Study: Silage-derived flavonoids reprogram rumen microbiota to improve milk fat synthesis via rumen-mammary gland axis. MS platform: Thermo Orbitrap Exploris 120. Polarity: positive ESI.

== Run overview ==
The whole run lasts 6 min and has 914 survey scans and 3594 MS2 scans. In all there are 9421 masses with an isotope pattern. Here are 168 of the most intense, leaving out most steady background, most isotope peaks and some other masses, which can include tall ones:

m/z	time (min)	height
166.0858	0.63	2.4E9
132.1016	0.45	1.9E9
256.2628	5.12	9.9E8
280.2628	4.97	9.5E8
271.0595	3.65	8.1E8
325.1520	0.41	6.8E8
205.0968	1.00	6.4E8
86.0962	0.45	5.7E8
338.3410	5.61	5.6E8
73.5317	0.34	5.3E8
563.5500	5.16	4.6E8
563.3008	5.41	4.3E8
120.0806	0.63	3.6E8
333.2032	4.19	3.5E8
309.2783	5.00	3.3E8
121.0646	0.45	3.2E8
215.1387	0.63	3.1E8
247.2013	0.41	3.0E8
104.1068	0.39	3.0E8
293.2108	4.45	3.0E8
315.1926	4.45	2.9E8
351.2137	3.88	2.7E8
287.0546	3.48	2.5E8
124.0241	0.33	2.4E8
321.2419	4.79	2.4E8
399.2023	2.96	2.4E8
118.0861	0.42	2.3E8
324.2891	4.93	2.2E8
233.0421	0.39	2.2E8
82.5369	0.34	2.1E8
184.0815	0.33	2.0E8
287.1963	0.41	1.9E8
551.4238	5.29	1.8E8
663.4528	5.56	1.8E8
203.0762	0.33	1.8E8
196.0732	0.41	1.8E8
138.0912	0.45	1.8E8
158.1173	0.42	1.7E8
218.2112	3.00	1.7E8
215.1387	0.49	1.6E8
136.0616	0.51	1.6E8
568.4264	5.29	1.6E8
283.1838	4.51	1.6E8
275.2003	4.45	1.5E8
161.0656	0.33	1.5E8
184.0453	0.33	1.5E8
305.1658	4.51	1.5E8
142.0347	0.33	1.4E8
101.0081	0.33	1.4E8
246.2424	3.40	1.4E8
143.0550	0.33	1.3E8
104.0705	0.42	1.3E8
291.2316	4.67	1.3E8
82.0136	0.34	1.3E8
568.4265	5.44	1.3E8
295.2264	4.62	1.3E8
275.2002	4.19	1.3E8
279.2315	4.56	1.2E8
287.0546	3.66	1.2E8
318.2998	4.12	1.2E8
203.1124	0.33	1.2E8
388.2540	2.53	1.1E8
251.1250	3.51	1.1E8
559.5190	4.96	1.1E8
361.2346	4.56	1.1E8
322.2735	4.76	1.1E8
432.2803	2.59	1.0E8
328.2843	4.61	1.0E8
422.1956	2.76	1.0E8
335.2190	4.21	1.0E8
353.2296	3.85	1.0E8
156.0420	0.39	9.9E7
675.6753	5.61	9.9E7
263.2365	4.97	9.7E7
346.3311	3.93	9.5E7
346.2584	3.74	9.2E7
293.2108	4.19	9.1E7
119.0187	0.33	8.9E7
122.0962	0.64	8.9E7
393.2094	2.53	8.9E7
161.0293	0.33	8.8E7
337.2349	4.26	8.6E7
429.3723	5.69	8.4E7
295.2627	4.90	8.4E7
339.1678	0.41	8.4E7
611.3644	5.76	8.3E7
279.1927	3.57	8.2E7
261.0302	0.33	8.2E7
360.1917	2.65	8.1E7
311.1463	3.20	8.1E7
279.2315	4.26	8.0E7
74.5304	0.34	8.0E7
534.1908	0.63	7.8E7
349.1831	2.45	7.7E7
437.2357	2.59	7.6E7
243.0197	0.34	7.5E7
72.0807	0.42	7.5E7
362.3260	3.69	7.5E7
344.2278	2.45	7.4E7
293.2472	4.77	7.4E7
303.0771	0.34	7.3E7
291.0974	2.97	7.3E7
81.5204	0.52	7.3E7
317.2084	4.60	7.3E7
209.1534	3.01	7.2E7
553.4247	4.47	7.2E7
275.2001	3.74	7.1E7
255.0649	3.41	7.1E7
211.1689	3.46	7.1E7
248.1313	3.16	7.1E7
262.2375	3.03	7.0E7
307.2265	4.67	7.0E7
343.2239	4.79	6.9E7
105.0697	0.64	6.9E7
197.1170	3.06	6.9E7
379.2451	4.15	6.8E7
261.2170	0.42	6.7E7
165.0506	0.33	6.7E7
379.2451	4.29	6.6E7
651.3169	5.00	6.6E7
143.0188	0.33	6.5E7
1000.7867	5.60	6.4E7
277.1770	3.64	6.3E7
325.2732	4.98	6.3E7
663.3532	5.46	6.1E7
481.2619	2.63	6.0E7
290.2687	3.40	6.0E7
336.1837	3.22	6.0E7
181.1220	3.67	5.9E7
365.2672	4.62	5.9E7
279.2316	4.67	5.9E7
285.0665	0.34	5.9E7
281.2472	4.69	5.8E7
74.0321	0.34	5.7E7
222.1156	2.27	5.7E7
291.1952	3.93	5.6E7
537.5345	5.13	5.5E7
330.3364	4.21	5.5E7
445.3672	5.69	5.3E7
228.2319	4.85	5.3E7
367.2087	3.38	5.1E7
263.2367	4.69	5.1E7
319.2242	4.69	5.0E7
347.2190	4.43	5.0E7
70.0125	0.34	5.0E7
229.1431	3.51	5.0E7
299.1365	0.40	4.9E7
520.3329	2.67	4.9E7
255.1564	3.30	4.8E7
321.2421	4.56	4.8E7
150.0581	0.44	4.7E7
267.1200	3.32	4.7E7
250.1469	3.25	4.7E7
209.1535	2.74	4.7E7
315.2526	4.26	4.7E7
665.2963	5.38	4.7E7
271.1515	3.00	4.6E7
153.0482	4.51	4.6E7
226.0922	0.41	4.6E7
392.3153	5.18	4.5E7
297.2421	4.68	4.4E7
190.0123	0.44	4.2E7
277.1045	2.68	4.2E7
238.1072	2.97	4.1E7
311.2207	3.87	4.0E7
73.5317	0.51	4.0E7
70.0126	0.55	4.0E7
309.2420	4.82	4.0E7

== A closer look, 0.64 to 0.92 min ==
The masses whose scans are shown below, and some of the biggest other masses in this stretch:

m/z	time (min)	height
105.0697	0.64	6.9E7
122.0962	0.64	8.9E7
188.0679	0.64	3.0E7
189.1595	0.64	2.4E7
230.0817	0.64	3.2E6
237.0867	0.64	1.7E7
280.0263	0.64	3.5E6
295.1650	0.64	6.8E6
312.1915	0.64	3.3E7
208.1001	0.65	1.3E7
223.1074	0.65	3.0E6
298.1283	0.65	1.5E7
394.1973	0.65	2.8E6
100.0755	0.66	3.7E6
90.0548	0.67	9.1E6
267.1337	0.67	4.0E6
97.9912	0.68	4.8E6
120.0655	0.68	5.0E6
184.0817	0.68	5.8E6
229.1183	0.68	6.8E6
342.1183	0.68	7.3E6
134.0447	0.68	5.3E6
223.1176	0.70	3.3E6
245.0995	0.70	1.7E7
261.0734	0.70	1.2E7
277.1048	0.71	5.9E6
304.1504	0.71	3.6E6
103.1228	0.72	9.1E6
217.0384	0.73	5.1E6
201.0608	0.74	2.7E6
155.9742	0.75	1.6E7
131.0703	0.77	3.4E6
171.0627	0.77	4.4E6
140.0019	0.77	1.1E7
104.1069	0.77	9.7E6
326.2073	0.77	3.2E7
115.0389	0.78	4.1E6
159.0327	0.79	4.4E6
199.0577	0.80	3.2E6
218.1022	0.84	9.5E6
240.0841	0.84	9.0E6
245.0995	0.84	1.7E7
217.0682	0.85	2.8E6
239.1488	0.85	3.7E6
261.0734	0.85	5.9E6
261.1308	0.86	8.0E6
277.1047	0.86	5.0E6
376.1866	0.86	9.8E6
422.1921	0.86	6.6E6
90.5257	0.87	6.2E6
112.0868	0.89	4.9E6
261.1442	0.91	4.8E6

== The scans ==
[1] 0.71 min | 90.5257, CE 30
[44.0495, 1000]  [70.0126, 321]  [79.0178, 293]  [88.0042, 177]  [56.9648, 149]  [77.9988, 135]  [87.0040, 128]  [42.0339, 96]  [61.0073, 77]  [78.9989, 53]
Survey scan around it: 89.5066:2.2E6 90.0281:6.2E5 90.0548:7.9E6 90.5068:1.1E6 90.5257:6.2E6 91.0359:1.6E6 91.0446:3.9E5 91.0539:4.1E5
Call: Not annotated. The spectrum may be mixed.

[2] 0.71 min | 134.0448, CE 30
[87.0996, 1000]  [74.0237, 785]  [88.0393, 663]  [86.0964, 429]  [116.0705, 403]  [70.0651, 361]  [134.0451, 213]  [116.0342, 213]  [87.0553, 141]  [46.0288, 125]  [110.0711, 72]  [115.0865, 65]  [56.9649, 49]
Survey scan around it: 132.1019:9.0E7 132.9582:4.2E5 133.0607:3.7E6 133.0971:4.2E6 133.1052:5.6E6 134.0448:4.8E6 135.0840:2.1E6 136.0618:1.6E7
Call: Composition C4H8NO4+; not identified further.

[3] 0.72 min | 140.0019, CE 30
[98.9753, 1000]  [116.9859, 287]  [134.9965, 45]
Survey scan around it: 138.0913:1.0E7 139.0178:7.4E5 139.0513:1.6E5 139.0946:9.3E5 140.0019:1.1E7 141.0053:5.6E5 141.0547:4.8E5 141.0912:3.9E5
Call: Likely inorganic or metal-containing ion.

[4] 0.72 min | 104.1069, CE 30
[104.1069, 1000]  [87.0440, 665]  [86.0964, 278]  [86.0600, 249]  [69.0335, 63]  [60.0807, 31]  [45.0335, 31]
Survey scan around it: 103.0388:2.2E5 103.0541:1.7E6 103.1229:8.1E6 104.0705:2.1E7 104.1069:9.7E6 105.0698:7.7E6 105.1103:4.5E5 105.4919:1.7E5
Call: Composition C5H14NO+; not identified further. The spectrum may be mixed.

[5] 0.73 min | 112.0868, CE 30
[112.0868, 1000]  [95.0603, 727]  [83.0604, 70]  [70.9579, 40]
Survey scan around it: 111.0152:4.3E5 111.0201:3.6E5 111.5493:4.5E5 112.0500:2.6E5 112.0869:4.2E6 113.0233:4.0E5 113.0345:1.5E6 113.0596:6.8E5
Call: Ion formula probably C5H10N3+. The call may need more than this one scan.
Annotated peaks:
- 83.0604 C4H7N2+ loss of CH3N
- 95.0603 C5H7N2+ loss of NH3
- 112.0868 C5H10N3+ (precursor)
Candidates for C5H9N3 [M+H]+, with the chance of each:
- Histamine, NCCc1c[nH]cn1: 0.34
- none of these: 0.66

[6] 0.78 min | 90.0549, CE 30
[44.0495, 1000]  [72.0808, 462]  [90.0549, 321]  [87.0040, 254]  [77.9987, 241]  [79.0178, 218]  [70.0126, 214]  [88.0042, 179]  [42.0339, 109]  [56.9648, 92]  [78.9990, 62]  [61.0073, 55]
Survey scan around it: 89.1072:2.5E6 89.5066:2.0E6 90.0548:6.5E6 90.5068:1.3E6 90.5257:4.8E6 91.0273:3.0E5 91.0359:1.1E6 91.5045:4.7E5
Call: [M+H]+ of C3H7NO2; best candidate, uncertain: Alanine, CC(N)C(=O)O. Much of the strong signal is not assigned to this ion. The spectrum may be mixed.

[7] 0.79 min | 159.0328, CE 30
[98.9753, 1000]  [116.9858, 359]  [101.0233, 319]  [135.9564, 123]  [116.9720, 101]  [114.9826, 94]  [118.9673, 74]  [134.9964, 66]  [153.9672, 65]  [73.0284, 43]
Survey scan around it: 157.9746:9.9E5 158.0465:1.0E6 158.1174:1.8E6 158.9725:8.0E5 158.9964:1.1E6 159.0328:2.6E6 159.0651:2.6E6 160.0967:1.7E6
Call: Likely inorganic or metal-containing ion. The spectrum may be mixed.

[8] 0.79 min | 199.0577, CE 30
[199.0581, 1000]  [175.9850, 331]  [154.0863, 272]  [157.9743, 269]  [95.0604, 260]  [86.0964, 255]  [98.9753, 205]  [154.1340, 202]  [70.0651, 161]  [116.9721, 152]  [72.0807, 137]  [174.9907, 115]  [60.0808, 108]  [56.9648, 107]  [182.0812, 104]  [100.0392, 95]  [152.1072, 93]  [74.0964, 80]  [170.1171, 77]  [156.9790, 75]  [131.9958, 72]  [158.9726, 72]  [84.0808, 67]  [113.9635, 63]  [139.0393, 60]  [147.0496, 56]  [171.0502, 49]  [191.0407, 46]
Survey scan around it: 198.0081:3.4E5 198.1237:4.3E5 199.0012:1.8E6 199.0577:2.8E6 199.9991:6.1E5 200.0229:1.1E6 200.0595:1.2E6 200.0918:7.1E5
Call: Small ions: 95.0604 C5H7N2+. The spectrum may be mixed.

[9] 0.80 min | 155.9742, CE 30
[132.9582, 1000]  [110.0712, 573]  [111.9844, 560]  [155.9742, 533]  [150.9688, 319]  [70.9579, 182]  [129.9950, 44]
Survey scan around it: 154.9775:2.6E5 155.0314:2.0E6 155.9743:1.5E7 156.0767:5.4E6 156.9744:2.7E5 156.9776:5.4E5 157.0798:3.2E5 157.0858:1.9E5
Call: Likely inorganic or metal-containing ion.

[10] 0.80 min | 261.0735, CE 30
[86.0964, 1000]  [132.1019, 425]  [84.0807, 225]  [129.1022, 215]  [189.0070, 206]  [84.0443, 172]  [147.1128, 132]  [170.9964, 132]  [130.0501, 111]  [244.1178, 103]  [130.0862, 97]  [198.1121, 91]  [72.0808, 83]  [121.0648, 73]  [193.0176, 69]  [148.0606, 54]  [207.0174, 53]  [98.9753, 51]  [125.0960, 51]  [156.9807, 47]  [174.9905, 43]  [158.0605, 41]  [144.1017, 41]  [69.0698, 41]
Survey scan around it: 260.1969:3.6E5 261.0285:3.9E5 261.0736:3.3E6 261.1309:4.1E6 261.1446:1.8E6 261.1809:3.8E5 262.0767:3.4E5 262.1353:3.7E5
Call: Small ions: 148.0606 C5H10NO4+, 132.1019 C6H14NO2+, 130.0862 C6H12NO2+, 130.0501 C5H8NO3+, 129.1022 C6H13N2O+, 125.0960 C8H13O+, 121.0648 C8H9O+, 86.0964 C5H12N+, 84.0807 C5H10N+, 84.0443 C4H6NO+, 72.0808 C4H10N+. The spectrum may be mixed.

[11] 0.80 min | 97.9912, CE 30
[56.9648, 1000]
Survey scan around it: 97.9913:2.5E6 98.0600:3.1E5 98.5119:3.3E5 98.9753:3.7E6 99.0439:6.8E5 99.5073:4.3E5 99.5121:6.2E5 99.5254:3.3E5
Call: Likely inorganic or metal-containing ion.

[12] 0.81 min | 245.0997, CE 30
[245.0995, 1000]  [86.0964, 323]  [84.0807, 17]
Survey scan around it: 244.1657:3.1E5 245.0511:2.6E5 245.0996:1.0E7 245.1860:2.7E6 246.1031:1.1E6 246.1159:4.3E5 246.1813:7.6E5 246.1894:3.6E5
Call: Small ions: 86.0964 C5H12N+, 84.0807 C5H10N+.

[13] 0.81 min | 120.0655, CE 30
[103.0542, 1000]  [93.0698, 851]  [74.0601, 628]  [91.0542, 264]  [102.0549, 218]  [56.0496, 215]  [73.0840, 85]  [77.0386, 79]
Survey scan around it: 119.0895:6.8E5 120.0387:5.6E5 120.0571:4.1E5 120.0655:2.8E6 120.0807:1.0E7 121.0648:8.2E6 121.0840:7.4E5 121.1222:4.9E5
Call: Composition C4H10NO3+; not identified further. The spectrum may be mixed.

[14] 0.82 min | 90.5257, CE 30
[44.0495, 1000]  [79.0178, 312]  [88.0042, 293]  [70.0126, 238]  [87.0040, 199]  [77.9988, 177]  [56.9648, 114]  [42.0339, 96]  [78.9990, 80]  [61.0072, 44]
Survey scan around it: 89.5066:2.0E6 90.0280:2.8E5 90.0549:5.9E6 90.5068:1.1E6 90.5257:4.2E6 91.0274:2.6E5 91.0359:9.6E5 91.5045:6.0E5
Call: No confident match or formula. The spectrum may be mixed.

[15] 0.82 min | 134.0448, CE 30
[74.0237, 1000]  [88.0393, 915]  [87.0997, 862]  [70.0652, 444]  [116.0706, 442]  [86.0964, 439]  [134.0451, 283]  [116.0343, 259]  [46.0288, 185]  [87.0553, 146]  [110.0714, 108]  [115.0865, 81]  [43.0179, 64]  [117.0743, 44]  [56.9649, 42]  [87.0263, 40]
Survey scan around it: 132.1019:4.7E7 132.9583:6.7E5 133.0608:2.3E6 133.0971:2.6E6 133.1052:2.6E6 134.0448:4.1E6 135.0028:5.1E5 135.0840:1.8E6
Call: [M+H]+ of C4H7NO4, probably Aspartic acid, NC(CC(=O)O)C(=O)O.

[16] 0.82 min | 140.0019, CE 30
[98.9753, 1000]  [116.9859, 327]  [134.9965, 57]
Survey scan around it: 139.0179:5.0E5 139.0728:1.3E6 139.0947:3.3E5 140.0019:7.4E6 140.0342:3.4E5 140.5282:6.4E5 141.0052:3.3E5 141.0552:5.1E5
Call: Likely inorganic or metal-containing ion.

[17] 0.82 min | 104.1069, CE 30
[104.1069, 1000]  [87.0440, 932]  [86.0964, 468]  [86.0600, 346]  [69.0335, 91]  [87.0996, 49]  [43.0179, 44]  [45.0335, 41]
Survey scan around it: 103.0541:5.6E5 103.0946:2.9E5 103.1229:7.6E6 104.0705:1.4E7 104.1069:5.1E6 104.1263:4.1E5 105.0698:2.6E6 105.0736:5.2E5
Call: Composition C5H14NO+; not identified further. The spectrum may be mixed.

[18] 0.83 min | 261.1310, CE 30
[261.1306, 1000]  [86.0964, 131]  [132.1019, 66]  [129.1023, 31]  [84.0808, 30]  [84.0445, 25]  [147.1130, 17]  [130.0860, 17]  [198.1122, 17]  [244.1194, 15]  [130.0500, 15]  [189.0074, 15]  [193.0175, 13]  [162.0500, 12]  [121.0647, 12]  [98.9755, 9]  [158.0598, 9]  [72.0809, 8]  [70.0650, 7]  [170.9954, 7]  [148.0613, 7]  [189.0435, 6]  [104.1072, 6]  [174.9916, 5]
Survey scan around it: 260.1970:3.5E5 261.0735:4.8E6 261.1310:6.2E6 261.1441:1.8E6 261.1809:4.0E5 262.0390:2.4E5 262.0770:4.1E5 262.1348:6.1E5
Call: Small ions: 132.1019 C6H14NO2+, 130.0860 C6H12NO2+, 129.1023 C6H13N2O+, 121.0647 C8H9O+, 86.0964 C5H12N+, 84.0808 C5H10N+, 84.0445 C4H6NO+, 72.0809 C4H10N+, 70.0650 C4H8N+. The spectrum may be mixed.

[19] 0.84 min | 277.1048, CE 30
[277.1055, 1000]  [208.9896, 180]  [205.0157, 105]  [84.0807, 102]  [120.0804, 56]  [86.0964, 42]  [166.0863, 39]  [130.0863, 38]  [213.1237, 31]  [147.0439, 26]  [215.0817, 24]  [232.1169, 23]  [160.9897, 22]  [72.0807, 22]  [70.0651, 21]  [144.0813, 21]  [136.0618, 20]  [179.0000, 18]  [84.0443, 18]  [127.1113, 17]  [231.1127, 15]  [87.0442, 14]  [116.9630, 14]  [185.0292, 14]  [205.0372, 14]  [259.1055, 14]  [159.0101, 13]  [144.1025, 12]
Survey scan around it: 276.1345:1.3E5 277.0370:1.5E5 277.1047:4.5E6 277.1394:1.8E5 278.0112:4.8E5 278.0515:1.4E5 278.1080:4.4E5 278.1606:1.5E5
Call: Small ions: 166.0863 C9H12NO2+, 136.0618 C5H6N5+, 130.0863 C6H12NO2+, 127.1113 C8H15O+, 120.0804 C8H10N+, 87.0442 C4H7O2+, 86.0964 C5H12N+, 84.0807 C5H10N+, 84.0443 C4H6NO+, 72.0807 C4H10N+, 70.0651 C4H8N+.

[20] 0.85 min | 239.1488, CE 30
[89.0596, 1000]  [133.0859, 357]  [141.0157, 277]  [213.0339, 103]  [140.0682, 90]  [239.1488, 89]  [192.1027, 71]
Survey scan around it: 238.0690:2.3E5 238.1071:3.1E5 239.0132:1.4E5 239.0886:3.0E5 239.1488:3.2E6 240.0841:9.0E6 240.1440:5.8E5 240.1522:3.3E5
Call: Tentatively pentaethylene glycol, OCCOCCOCCOCCOCCO or a related isomer (C10H22O6, [M+H]+). Class: Organooxygen compounds.
Annotated peaks:
- 89.0596 C4H9O2+
- 133.0859 C6H13O3+
- 239.1488 C10H23O6+ (precursor)
Candidates for C10H22O6 [M+H]+, with the chance of each:
- pentaethylene glycol, OCCOCCOCCOCCOCCO: 0.45
- none of these: 0.55

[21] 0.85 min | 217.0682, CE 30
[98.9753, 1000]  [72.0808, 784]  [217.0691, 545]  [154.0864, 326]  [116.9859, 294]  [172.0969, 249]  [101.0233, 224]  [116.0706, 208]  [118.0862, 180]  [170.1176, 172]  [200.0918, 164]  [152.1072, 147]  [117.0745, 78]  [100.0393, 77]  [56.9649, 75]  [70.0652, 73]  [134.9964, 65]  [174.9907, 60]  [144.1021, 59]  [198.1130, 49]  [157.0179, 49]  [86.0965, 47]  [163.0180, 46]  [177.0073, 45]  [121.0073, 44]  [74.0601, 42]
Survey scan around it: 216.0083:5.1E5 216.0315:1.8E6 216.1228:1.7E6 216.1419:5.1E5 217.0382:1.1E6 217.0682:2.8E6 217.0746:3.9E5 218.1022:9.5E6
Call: Small ions: 100.0393 C4H6NO2+, 70.0652 C4H8N+.

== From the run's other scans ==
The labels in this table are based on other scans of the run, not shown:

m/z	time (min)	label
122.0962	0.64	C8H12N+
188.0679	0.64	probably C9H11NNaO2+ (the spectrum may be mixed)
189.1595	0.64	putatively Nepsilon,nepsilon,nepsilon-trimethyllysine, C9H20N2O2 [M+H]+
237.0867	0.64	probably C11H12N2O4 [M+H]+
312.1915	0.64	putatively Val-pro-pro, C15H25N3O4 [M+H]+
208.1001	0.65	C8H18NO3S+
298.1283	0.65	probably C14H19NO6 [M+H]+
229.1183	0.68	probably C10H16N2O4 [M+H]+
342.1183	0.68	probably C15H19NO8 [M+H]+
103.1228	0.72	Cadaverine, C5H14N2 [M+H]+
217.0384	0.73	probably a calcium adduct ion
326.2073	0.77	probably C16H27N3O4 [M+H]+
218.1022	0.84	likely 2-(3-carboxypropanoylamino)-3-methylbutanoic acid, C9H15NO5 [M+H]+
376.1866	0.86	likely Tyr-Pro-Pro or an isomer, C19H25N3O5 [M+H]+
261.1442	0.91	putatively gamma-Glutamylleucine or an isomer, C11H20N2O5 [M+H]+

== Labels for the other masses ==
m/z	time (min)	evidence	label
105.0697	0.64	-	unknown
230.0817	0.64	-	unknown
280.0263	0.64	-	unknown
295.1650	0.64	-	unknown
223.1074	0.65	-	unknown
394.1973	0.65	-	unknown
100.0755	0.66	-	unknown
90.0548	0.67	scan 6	tentatively Alanine, C3H7NO2 [M+H]+ (the spectrum may be mixed)
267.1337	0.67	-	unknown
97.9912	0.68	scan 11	probably an inorganic or metal-containing ion
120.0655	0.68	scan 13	probably C4H10NO3+ (the spectrum may be mixed)
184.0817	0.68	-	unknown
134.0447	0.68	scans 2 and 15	likely Aspartic acid, C4H7NO4 [M+H]+
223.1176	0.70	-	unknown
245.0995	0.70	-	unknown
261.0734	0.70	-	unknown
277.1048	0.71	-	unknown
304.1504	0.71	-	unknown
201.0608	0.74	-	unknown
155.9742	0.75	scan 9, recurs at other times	probably an inorganic or metal-containing ion (perhaps background, or a peak's tail)
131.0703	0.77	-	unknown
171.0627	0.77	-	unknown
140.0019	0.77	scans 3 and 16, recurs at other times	probably an inorganic or metal-containing ion (perhaps background, or a peak's tail)
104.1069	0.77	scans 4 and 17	probably C5H14NO+ (the spectrum may be mixed)
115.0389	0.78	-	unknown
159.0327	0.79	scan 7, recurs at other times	probably an inorganic or metal-containing ion (perhaps background, or a peak's tail)
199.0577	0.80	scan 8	unknown
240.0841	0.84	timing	probably [M+Na]+ of the molecule that gives 218.1022 (C9H15NO5)
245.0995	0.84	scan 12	unknown
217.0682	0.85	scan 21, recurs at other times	unknown (perhaps background, or a peak's tail)
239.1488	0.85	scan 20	tentatively pentaethylene glycol or an isomer, C10H22O6 [M+H]+, usually a lab contaminant
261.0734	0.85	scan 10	unknown
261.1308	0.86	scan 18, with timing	probably [M+Na]+ of the molecule that gives 239.1488 (tentatively pentaethylene glycol or an isomer), usually a lab contaminant
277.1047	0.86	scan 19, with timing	probably [M+K]+ of the molecule that gives 239.1488 (tentatively pentaethylene glycol or an isomer), usually a lab contaminant
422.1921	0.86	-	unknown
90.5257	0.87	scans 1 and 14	unknown
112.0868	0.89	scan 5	tentatively C5H10N3+

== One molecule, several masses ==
- At 0.84 min, 2 masses probably come from one molecule, likely 2-(3-carboxypropanoylamino)-3-methylbutanoic acid (C9H15NO5): 218.1022 [M+H]+ and 240.0841 [M+Na]+.
- At 0.85 min, 3 masses probably come from one molecule, tentatively pentaethylene glycol or an isomer (C10H22O6), usually a lab contaminant: 239.1488 [M+H]+, 261.1308 [M+Na]+ and 277.1047 [M+K]+.